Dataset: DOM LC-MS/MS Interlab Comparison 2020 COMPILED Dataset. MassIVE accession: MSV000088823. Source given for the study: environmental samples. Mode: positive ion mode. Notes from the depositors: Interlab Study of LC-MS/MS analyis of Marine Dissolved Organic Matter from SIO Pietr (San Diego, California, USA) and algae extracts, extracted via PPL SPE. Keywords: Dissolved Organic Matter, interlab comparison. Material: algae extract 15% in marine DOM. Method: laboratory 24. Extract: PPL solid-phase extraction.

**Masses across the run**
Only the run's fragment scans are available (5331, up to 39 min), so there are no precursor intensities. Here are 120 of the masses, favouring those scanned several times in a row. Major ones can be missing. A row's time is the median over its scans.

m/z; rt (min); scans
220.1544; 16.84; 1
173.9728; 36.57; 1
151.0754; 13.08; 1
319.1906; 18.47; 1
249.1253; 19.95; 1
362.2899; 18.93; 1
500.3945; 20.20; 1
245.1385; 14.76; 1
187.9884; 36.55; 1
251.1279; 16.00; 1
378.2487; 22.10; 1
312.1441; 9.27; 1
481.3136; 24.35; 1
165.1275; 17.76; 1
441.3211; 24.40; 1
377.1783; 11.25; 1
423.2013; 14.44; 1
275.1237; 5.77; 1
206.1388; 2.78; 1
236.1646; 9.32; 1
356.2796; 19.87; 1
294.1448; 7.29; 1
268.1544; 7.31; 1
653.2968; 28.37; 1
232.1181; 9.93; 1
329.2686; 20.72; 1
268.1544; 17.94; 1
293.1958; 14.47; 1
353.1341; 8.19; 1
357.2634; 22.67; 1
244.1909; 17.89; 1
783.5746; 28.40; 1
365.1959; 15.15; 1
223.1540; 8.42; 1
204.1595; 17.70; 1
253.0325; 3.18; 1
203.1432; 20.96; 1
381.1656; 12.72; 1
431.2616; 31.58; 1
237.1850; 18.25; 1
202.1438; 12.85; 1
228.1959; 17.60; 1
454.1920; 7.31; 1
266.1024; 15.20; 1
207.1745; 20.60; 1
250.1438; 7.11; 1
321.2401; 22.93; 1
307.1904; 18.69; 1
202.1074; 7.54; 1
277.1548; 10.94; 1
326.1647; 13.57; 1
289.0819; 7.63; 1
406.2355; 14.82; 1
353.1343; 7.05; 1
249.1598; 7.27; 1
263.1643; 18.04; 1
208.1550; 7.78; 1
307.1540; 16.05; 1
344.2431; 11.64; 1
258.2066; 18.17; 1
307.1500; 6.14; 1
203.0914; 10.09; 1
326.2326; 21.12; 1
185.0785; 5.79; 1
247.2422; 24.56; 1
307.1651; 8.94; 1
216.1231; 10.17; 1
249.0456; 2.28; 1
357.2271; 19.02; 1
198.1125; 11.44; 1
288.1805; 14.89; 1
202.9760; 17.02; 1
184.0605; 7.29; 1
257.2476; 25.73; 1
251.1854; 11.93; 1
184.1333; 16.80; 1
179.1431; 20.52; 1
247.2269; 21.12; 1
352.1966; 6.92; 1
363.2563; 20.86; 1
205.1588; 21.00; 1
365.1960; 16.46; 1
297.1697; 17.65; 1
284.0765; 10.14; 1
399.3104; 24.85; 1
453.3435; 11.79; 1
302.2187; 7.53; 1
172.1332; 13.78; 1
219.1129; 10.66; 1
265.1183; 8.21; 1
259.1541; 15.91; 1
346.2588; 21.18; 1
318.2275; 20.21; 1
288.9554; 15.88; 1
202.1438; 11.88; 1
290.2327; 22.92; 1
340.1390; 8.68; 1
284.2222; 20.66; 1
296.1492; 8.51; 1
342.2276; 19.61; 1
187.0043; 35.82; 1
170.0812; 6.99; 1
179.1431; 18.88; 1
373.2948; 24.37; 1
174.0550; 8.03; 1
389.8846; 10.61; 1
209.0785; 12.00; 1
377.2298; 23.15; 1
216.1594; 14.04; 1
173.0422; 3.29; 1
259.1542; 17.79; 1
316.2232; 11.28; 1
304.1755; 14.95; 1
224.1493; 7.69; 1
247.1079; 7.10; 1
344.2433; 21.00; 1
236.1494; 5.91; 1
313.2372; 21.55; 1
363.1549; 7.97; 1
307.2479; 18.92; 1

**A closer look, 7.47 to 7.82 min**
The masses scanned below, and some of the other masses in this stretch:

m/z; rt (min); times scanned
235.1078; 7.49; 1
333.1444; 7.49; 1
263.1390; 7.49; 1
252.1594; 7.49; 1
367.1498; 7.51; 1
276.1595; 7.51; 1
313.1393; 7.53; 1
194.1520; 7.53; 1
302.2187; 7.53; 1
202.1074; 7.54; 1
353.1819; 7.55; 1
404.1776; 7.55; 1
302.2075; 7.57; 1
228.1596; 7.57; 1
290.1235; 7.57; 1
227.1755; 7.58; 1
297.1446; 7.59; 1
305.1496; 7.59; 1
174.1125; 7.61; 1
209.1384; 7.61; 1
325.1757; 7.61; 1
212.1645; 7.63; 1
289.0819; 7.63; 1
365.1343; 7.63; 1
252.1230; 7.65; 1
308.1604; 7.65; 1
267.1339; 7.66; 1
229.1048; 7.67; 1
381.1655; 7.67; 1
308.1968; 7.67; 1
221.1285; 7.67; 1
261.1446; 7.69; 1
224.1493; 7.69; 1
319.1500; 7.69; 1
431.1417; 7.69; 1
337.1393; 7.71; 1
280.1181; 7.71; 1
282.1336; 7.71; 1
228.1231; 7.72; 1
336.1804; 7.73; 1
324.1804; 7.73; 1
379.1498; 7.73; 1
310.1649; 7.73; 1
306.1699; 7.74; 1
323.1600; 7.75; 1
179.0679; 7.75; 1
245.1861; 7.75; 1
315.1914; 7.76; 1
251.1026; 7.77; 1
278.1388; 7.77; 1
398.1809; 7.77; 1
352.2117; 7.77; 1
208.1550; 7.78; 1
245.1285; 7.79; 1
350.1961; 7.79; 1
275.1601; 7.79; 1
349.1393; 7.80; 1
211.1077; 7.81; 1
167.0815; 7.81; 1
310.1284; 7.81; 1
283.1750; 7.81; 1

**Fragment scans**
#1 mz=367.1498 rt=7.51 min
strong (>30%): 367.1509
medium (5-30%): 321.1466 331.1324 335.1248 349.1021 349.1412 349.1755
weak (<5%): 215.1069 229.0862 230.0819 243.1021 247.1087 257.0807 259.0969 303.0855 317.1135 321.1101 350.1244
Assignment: Ion formula probably C17H23N2O7+. (p = 0.78).
Peak assignments:
  215.1069: C14H15O2+
  229.0862: C14H13O3+
  230.0819: C13H12NO3+
  243.1021: C15H15O3+
  247.1087: C13H15N2O3+
  257.0807: C15H13O4+
  259.0969: C15H15O4+
  317.1135: C16H17N2O5+
  335.1248: C16H19N2O6+ (CH4O lost)
  350.1244: C17H20NO7+ (NH3 lost)
  367.1509: C17H23N2O7+ (precursor)

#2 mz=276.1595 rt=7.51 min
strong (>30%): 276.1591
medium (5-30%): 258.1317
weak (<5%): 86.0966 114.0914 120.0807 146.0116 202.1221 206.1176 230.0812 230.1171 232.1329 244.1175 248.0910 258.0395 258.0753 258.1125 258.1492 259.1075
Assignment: Composition C16H22NO3+; not identified further. This scan alone may not settle the call. (p = 0.97).
Peak assignments:
  86.0966: C5H12N+
  114.0914: C6H12NO+
  120.0807: C8H10N+
  202.1221: C13H16NO+ (C3H6O2 lost)
  206.1176: C12H16NO2+ (C4H6O lost)
  230.1171: C14H16NO2+ (C2H6O lost)
  232.1329: C14H18NO2+ (C2H4O lost)
  258.1492: C16H20NO2+ (H2O lost)
  276.1591: C16H22NO3+ (precursor)

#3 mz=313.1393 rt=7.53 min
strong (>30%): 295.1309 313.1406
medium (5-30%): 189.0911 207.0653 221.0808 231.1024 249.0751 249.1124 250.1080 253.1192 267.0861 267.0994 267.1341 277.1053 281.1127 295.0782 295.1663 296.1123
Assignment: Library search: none. No confident formula. Precursor loses NH3 to 296.1123, CH4O to 281.1127, CH2O2 to 267.1341, C2H4O2 to 253.1192.

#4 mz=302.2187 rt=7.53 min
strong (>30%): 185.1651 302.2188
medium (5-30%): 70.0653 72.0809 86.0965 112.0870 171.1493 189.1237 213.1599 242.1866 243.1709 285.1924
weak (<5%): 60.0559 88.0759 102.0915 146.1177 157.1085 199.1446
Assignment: Ion C13H28N5O3+, likely [M+H]+ of C13H27N5O3; structure open. (p = 0.98).
Peak assignments:
  70.0653: C4H8N+
  72.0809: C4H10N+
  86.0965: C5H12N+
  88.0759: C4H10NO+
  102.0915: C5H12NO+
  112.0870: C5H10N3+
  146.1177: C7H16NO2+
  157.1085: C6H13N4O+
  171.1493: C9H19N2O+
  185.1651: C10H21N2O+
  189.1237: C8H17N2O3+
  199.1446: C10H19N2O2+
  213.1599: C11H21N2O2+ (C2H7N3O lost)
  242.1866: C12H24N3O2+ (CH4N2O lost)
  243.1709: C12H23N2O3+ (CH5N3 lost)
  285.1924: C13H25N4O3+ (NH3 lost)
  302.2188: C13H28N5O3+ (precursor)

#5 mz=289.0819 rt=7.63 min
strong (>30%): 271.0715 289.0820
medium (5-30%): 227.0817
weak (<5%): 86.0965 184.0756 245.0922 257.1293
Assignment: Ion formula probably C14H13N2O5+. (p = 0.89).
Peak assignments:
  184.0756: C12H10NO+
  227.0817: C13H11N2O2+ (CH2O3 lost)
  271.0715: C14H11N2O4+ (H2O lost)
  289.0820: C14H13N2O5+ (precursor)

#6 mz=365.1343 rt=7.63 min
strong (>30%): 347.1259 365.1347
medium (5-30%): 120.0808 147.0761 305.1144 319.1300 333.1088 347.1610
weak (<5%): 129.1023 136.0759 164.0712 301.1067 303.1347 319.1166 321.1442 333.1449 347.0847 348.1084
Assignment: Ion C17H21N2O7+, likely [M+H]+ of C17H20N2O7; structure open. This scan alone may not settle the call. (p = 0.73).
Peak assignments:
  120.0808: C8H10N+
  129.1023: C6H13N2O+
  136.0759: C8H10NO+
  147.0761: C5H11N2O3+
  164.0712: C9H10NO2+
  303.1347: C16H19N2O4+ (CH2O3 lost)
  305.1144: C15H17N2O5+ (C2H4O2 lost)
  319.1300: C16H19N2O5+ (CH2O2 lost)
  321.1442: C16H21N2O5+ (CO2 lost)
  333.1088: C16H17N2O6+ (CH4O lost)
  348.1084: C17H18NO7+ (NH3 lost)
  365.1347: C17H21N2O7+ (precursor)

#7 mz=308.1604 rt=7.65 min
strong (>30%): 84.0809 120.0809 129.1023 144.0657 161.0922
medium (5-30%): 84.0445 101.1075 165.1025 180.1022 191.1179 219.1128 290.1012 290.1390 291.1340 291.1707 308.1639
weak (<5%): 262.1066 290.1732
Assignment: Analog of Phe-Gln (NC(=O)CCC(NC(=O)C(N)Cc1ccccc1)C(=O)O); mass difference +14.0157, +CH2. So [M+H]+ of C15H21N3O4. The formula is firmer than the structure.
Peak assignments:
  84.0445: C4H6NO+
  84.0809: C5H10N+
  101.1075: C5H13N2+
  120.0809: C8H10N+
  129.1023: C6H13N2O+
  144.0657: C6H10NO3+
  161.0922: C6H13N2O3+
  165.1025: C9H13N2O+
  191.1179: C11H15N2O+
  219.1128: C12H15N2O2+ (C3H7NO2 lost)
  291.1340: C15H19N2O4+ (NH3 lost)
  308.1639: C15H22N3O4+ (precursor)

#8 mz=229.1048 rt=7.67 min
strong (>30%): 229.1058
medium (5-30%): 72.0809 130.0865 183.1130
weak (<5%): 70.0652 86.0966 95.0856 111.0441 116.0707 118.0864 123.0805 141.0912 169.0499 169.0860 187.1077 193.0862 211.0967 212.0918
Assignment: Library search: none. No confident formula. Fragments with one fitting formula: 169.0499 C8H9O4+, 118.0864 C5H12NO2+, 86.0966 C5H12N+, 72.0809 C4H10N+, 70.0652 C4H8N+. Possible markers: 86.0966 (leucine or isoleucine immonium), 70.0652 (proline immonium).

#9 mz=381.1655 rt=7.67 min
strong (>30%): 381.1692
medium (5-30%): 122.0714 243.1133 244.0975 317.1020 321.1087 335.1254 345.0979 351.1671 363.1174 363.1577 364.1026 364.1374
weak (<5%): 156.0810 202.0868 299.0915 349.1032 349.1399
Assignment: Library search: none. No confident formula. Precursor loses CH4O to 349.1399. Fragments with one fitting formula: 156.0810 C11H10N+, 122.0714 C6H8N3+.

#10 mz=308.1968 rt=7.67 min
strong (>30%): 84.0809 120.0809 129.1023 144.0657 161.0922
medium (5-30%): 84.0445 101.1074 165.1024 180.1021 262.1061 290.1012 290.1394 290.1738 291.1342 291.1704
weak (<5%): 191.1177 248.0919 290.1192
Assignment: Ion C16H26N3O3+, likely [M+H]+ of C16H25N3O3; structure open. (p = 0.97).
Chance of each structure for C16H25N3O3 [M+H]+:
  COC(=O)C(Cc1ccccc1)NC(=O)C(N)CCCCN 44%
  2-[[(2R)-2,6-diaminohexanoyl]amino]-4-phenylbutanoic acid, NCCCCC(N)C(=O)NC(CCc1ccccc1)C(=O)O 3%
  other 53%
Peak assignments:
  84.0445: C4H6NO+
  84.0809: C5H10N+
  101.1074: C5H13N2+
  120.0809: C8H10N+
  129.1023: C6H13N2O+
  144.0657: C6H10NO3+
  161.0922: C6H13N2O3+
  165.1024: C9H13N2O+
  180.1021: C10H14NO2+
  191.1177: C11H15N2O+
  291.1704: C16H23N2O3+ (NH3 lost)

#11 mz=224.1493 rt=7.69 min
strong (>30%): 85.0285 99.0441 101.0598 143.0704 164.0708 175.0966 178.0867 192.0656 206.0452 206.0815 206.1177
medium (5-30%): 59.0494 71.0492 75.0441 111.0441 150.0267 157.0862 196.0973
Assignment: Ion C9H22NO5+, likely [M+NH4]+ of C9H18O5; structure open. (p = 0.92).
Peak assignments:
  59.0494: C3H7O+
  71.0492: C4H7O+
  75.0441: C3H7O2+
  85.0285: C4H5O2+
  99.0441: C5H7O2+
  101.0598: C5H9O2+
  111.0441: C6H7O2+
  143.0704: C7H11O3+
  157.0862: C8H13O3+
  175.0966: C8H15O4+

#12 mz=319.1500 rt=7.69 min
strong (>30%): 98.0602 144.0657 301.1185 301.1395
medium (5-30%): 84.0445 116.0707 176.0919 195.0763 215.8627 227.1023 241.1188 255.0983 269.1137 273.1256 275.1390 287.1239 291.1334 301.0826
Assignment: Ion C13H23N2O7+, likely [M+H]+ of C13H22N2O7; structure open. (p = 0.95). Likely class: Carboxylic acids and derivatives.
Chance of each structure for C13H22N2O7 [M+H]+:
  COC(=O)CCC(N)C(=O)NC(CCC(=O)OC)C(=O)OC 27%
  COC(=O)CCC(NC(=O)CCC(N)C(=O)OC)C(=O)OC 6%
  other 67%
Peak assignments:
  84.0445: C4H6NO+
  98.0602: C5H8NO+
  116.0707: C5H10NO2+
  144.0657: C6H10NO3+
  176.0919: C7H14NO4+
  227.1023: C10H15N2O4+ (C3H8O3 lost)
  241.1188: C11H17N2O4+ (C2H6O3 lost)
  255.0983: C11H15N2O5+
  269.1137: C12H17N2O5+
  287.1239: C12H19N2O6+ (CH4O lost)
  301.1395: C13H21N2O6+ (H2O lost)

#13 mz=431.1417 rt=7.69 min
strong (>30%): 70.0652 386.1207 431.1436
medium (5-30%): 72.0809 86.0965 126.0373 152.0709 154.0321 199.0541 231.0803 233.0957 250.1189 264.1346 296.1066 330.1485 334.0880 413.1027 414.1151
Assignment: Ion C17H27N4O5S2+, likely [M+H]+ of C17H26N4O5S2; structure open. (p = 0.93). Likely class: Carboxylic acids and derivatives.
Peak assignments:
  70.0652: C4H8N+
  72.0809: C4H10N+
  86.0965: C5H12N+
  126.0373: C6H8NS+
  152.0709: C8H10NO2+
  154.0321: C7H8NOS+
  250.1189: C12H16N3O3+
  264.1346: C13H18N3O3+
  296.1066: C13H18N3O3S+
  330.1485: C14H24N3O4S+
  386.1207: C16H24N3O4S2+ (CH3NO lost)
  414.1151: C17H24N3O5S2+ (NH3 lost)
  431.1436: C17H27N4O5S2+ (precursor)

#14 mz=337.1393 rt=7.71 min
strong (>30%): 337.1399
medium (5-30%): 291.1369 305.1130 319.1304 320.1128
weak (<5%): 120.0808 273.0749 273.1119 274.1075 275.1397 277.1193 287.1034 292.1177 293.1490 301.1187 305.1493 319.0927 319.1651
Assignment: Composition C16H21N2O6+; not identified further. (p = 0.99).
Peak assignments:
  120.0808: C8H10N+
  274.1075: C15H16NO4+ (CH5NO2 lost)
  275.1397: C15H19N2O3+ (CH2O3 lost)
  277.1193: C14H17N2O4+ (C2H4O2 lost)
  287.1034: C15H15N2O4+
  292.1177: C15H18NO5+ (CH3NO lost)
  293.1490: C15H21N2O4+ (CO2 lost)
  301.1187: C16H17N2O4+ (2 H2O lost)
  305.1130: C15H17N2O5+ (CH4O lost)
  320.1128: C16H18NO6+ (NH3 lost)
  337.1399: C16H21N2O6+ (precursor)

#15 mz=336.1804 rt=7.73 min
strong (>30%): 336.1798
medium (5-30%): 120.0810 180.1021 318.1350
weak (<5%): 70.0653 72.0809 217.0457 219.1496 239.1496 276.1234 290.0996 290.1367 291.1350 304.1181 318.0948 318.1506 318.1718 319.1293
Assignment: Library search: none. No confident formula. Fragments with one fitting formula: 120.0810 C8H10N+, 72.0809 C4H10N+, 70.0653 C4H8N+. Possible markers: 120.0810 (phenylalanine immonium).

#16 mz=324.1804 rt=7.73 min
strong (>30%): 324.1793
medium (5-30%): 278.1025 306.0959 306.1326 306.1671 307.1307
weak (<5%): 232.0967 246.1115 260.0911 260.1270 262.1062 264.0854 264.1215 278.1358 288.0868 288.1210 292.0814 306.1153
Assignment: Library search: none. No confident formula.

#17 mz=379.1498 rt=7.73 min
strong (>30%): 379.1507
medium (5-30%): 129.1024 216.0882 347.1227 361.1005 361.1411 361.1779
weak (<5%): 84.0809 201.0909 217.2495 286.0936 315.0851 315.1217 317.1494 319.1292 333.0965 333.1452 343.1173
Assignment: Ion formula probably C18H23N2O7+.

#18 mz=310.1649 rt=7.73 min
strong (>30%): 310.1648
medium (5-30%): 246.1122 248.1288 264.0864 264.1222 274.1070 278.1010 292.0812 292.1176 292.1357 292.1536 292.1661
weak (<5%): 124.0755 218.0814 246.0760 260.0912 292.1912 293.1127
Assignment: Ion formula probably C16H24NO5+. This scan alone may not settle the call.

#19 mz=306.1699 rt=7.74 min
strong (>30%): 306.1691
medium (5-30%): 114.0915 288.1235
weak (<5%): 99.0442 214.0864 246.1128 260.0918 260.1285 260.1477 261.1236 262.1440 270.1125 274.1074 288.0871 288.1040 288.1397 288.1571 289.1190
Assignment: Ion formula probably C17H24NO4+.

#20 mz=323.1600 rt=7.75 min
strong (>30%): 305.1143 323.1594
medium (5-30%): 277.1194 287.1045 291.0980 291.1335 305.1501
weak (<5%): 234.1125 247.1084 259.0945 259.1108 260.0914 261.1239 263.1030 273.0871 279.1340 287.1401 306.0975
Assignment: Composition C16H23N2O5+; not identified further. Another ion of the same compound would help confirm this.

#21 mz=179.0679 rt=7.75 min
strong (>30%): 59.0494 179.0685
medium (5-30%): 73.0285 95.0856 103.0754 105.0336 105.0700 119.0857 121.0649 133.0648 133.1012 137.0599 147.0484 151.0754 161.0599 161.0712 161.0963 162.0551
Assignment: Ion formula probably C8H12NaO3+. (p = 0.52).
Peak assignments:
  59.0494: C3H7O+
  73.0285: C3H5O2+
  95.0856: C7H11+ (CHNaO3 lost)
  103.0754: C5H11O2+ (C3HNaO lost)
  105.0336: C7H5O+
  105.0700: C8H9+
  121.0649: C8H9O+
  137.0599: C8H9O2+
  179.0685: C8H12NaO3+ (precursor)

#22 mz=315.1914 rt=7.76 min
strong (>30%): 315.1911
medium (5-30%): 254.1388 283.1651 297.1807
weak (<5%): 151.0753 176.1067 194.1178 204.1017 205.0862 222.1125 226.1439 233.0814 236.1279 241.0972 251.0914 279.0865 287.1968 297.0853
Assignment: Ion formula probably C15H27N2O5+. (p = 0.67).
Peak assignments:
  151.0753: C9H11O2+
  194.1178: C11H16NO2+
  204.1017: C12H14NO2+
  205.0862: C12H13O3+
  222.1125: C12H16NO3+
  226.1439: C12H20NO3+ (C3H7NO2 lost)
  236.1279: C13H18NO3+
  254.1388: C13H20NO4+ (C2H7NO lost)
  283.1651: C14H23N2O4+ (CH4O lost)
  287.1968: C14H27N2O4+ (CO lost)
  297.1807: C15H25N2O4+ (H2O lost)
  315.1911: C15H27N2O5+ (precursor)

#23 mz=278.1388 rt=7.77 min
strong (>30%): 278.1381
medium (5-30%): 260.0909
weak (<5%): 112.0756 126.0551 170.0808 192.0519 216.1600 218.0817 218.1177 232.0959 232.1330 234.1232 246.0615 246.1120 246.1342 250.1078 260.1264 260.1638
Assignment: Ion C15H20NO4+, likely [M+H]+ of C15H19NO4; structure open.

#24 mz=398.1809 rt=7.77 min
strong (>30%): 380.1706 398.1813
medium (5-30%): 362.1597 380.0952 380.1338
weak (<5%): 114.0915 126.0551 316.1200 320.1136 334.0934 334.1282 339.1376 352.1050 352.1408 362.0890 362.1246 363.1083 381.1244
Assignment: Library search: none. Candidate ion formulas, none certain: C19H28NO8+, score 0.82. The first would be C19H27NO8 as [M+H]+. Under C19H28NO8+: assigned product ions: 380.1706 C19H26NO7+, 362.1597 C19H24NO6+, 334.1282 C17H20NO6+, 320.1136 C16H18NO6+, 126.0551 C6H8NO2+, 114.0915 C6H12NO+. Precursor loses H2O to 380.1706, 2 H2O to 362.1597.

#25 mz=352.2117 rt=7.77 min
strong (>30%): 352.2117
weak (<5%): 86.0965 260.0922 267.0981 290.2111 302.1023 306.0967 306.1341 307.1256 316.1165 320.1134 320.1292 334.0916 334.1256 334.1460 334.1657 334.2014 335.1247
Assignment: Ion formula probably C19H30NO5+. Another ion of the same compound would help confirm this.

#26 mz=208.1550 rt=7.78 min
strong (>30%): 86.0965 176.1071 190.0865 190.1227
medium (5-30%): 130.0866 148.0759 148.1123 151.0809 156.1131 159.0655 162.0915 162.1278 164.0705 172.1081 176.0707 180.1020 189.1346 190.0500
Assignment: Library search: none. No confident formula. Fragments with one fitting formula: 86.0965 C5H12N+. Possible markers: 86.0965 (leucine or isoleucine immonium).

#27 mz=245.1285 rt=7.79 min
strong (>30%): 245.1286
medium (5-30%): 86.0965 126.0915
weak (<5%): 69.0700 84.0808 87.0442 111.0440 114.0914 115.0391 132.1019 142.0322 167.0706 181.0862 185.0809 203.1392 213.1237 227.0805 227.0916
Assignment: Ion C14H17N2O2+, likely [M+H]+ of C14H16N2O2; structure open. (p = 0.80).
Peak assignments:
  69.0700: C5H9+
  84.0808: C5H10N+
  86.0965: C5H12N+
  87.0442: C4H7O2+
  111.0440: C6H7O2+
  114.0914: C6H12NO+
  126.0915: C7H12NO+
  245.1286: C14H17N2O2+ (precursor)

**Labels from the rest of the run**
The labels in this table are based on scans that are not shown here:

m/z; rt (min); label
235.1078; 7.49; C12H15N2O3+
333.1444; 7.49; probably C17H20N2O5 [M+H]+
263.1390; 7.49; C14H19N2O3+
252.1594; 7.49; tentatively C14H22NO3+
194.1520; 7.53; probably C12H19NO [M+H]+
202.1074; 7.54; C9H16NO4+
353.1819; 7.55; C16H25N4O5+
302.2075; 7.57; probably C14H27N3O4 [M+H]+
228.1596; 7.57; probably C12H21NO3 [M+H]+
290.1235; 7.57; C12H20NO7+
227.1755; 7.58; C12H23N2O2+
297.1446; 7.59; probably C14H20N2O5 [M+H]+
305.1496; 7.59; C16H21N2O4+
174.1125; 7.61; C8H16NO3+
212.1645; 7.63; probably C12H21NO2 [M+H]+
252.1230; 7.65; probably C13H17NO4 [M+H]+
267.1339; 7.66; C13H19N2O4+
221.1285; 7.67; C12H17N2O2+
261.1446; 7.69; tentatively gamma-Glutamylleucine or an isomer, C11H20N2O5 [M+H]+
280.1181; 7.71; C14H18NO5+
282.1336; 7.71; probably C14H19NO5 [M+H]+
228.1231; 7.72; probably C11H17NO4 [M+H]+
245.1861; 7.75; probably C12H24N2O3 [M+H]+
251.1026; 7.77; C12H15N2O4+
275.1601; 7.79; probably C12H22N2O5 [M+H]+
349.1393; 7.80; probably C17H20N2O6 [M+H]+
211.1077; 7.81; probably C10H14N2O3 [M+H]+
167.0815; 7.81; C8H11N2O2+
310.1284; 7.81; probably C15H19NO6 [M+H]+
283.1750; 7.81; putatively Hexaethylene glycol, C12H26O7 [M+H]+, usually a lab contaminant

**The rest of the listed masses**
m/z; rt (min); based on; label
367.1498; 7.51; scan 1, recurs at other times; tentatively C17H23N2O7+ (perhaps background, or a peak's tail)
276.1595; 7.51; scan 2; probably C16H22NO3+
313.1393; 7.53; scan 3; unknown
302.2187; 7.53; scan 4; probably C13H27N5O3 [M+H]+
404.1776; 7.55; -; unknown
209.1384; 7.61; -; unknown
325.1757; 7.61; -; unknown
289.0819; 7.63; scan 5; tentatively C14H13N2O5+
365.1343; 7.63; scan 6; probably C17H20N2O7 [M+H]+
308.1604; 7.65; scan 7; probably C15H21N3O4 [M+H]+
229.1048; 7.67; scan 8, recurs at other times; unknown (perhaps background, or a peak's tail)
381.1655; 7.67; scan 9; unknown
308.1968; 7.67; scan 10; probably C16H25N3O3 [M+H]+
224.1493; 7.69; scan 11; probably C9H18O5 [M+NH4]+
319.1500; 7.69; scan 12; probably C13H22N2O7 [M+H]+
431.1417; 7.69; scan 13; probably C17H26N4O5S2 [M+H]+
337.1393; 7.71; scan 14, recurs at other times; C16H21N2O6+ (perhaps background, or a peak's tail)
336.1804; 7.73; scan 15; unknown
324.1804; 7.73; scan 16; unknown
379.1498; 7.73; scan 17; tentatively C18H23N2O7+
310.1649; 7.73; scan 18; tentatively C16H24NO5+
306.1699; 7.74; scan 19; tentatively C17H24NO4+
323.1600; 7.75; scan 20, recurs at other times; probably C16H23N2O5+ (perhaps background, or a peak's tail)
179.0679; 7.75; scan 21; tentatively C8H12NaO3+
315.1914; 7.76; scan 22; tentatively C15H27N2O5+
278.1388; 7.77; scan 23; probably C15H19NO4 [M+H]+
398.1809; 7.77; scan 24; unknown
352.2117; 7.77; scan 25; tentatively C19H30NO5+
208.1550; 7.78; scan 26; unknown
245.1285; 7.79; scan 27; probably C14H16N2O2 [M+H]+
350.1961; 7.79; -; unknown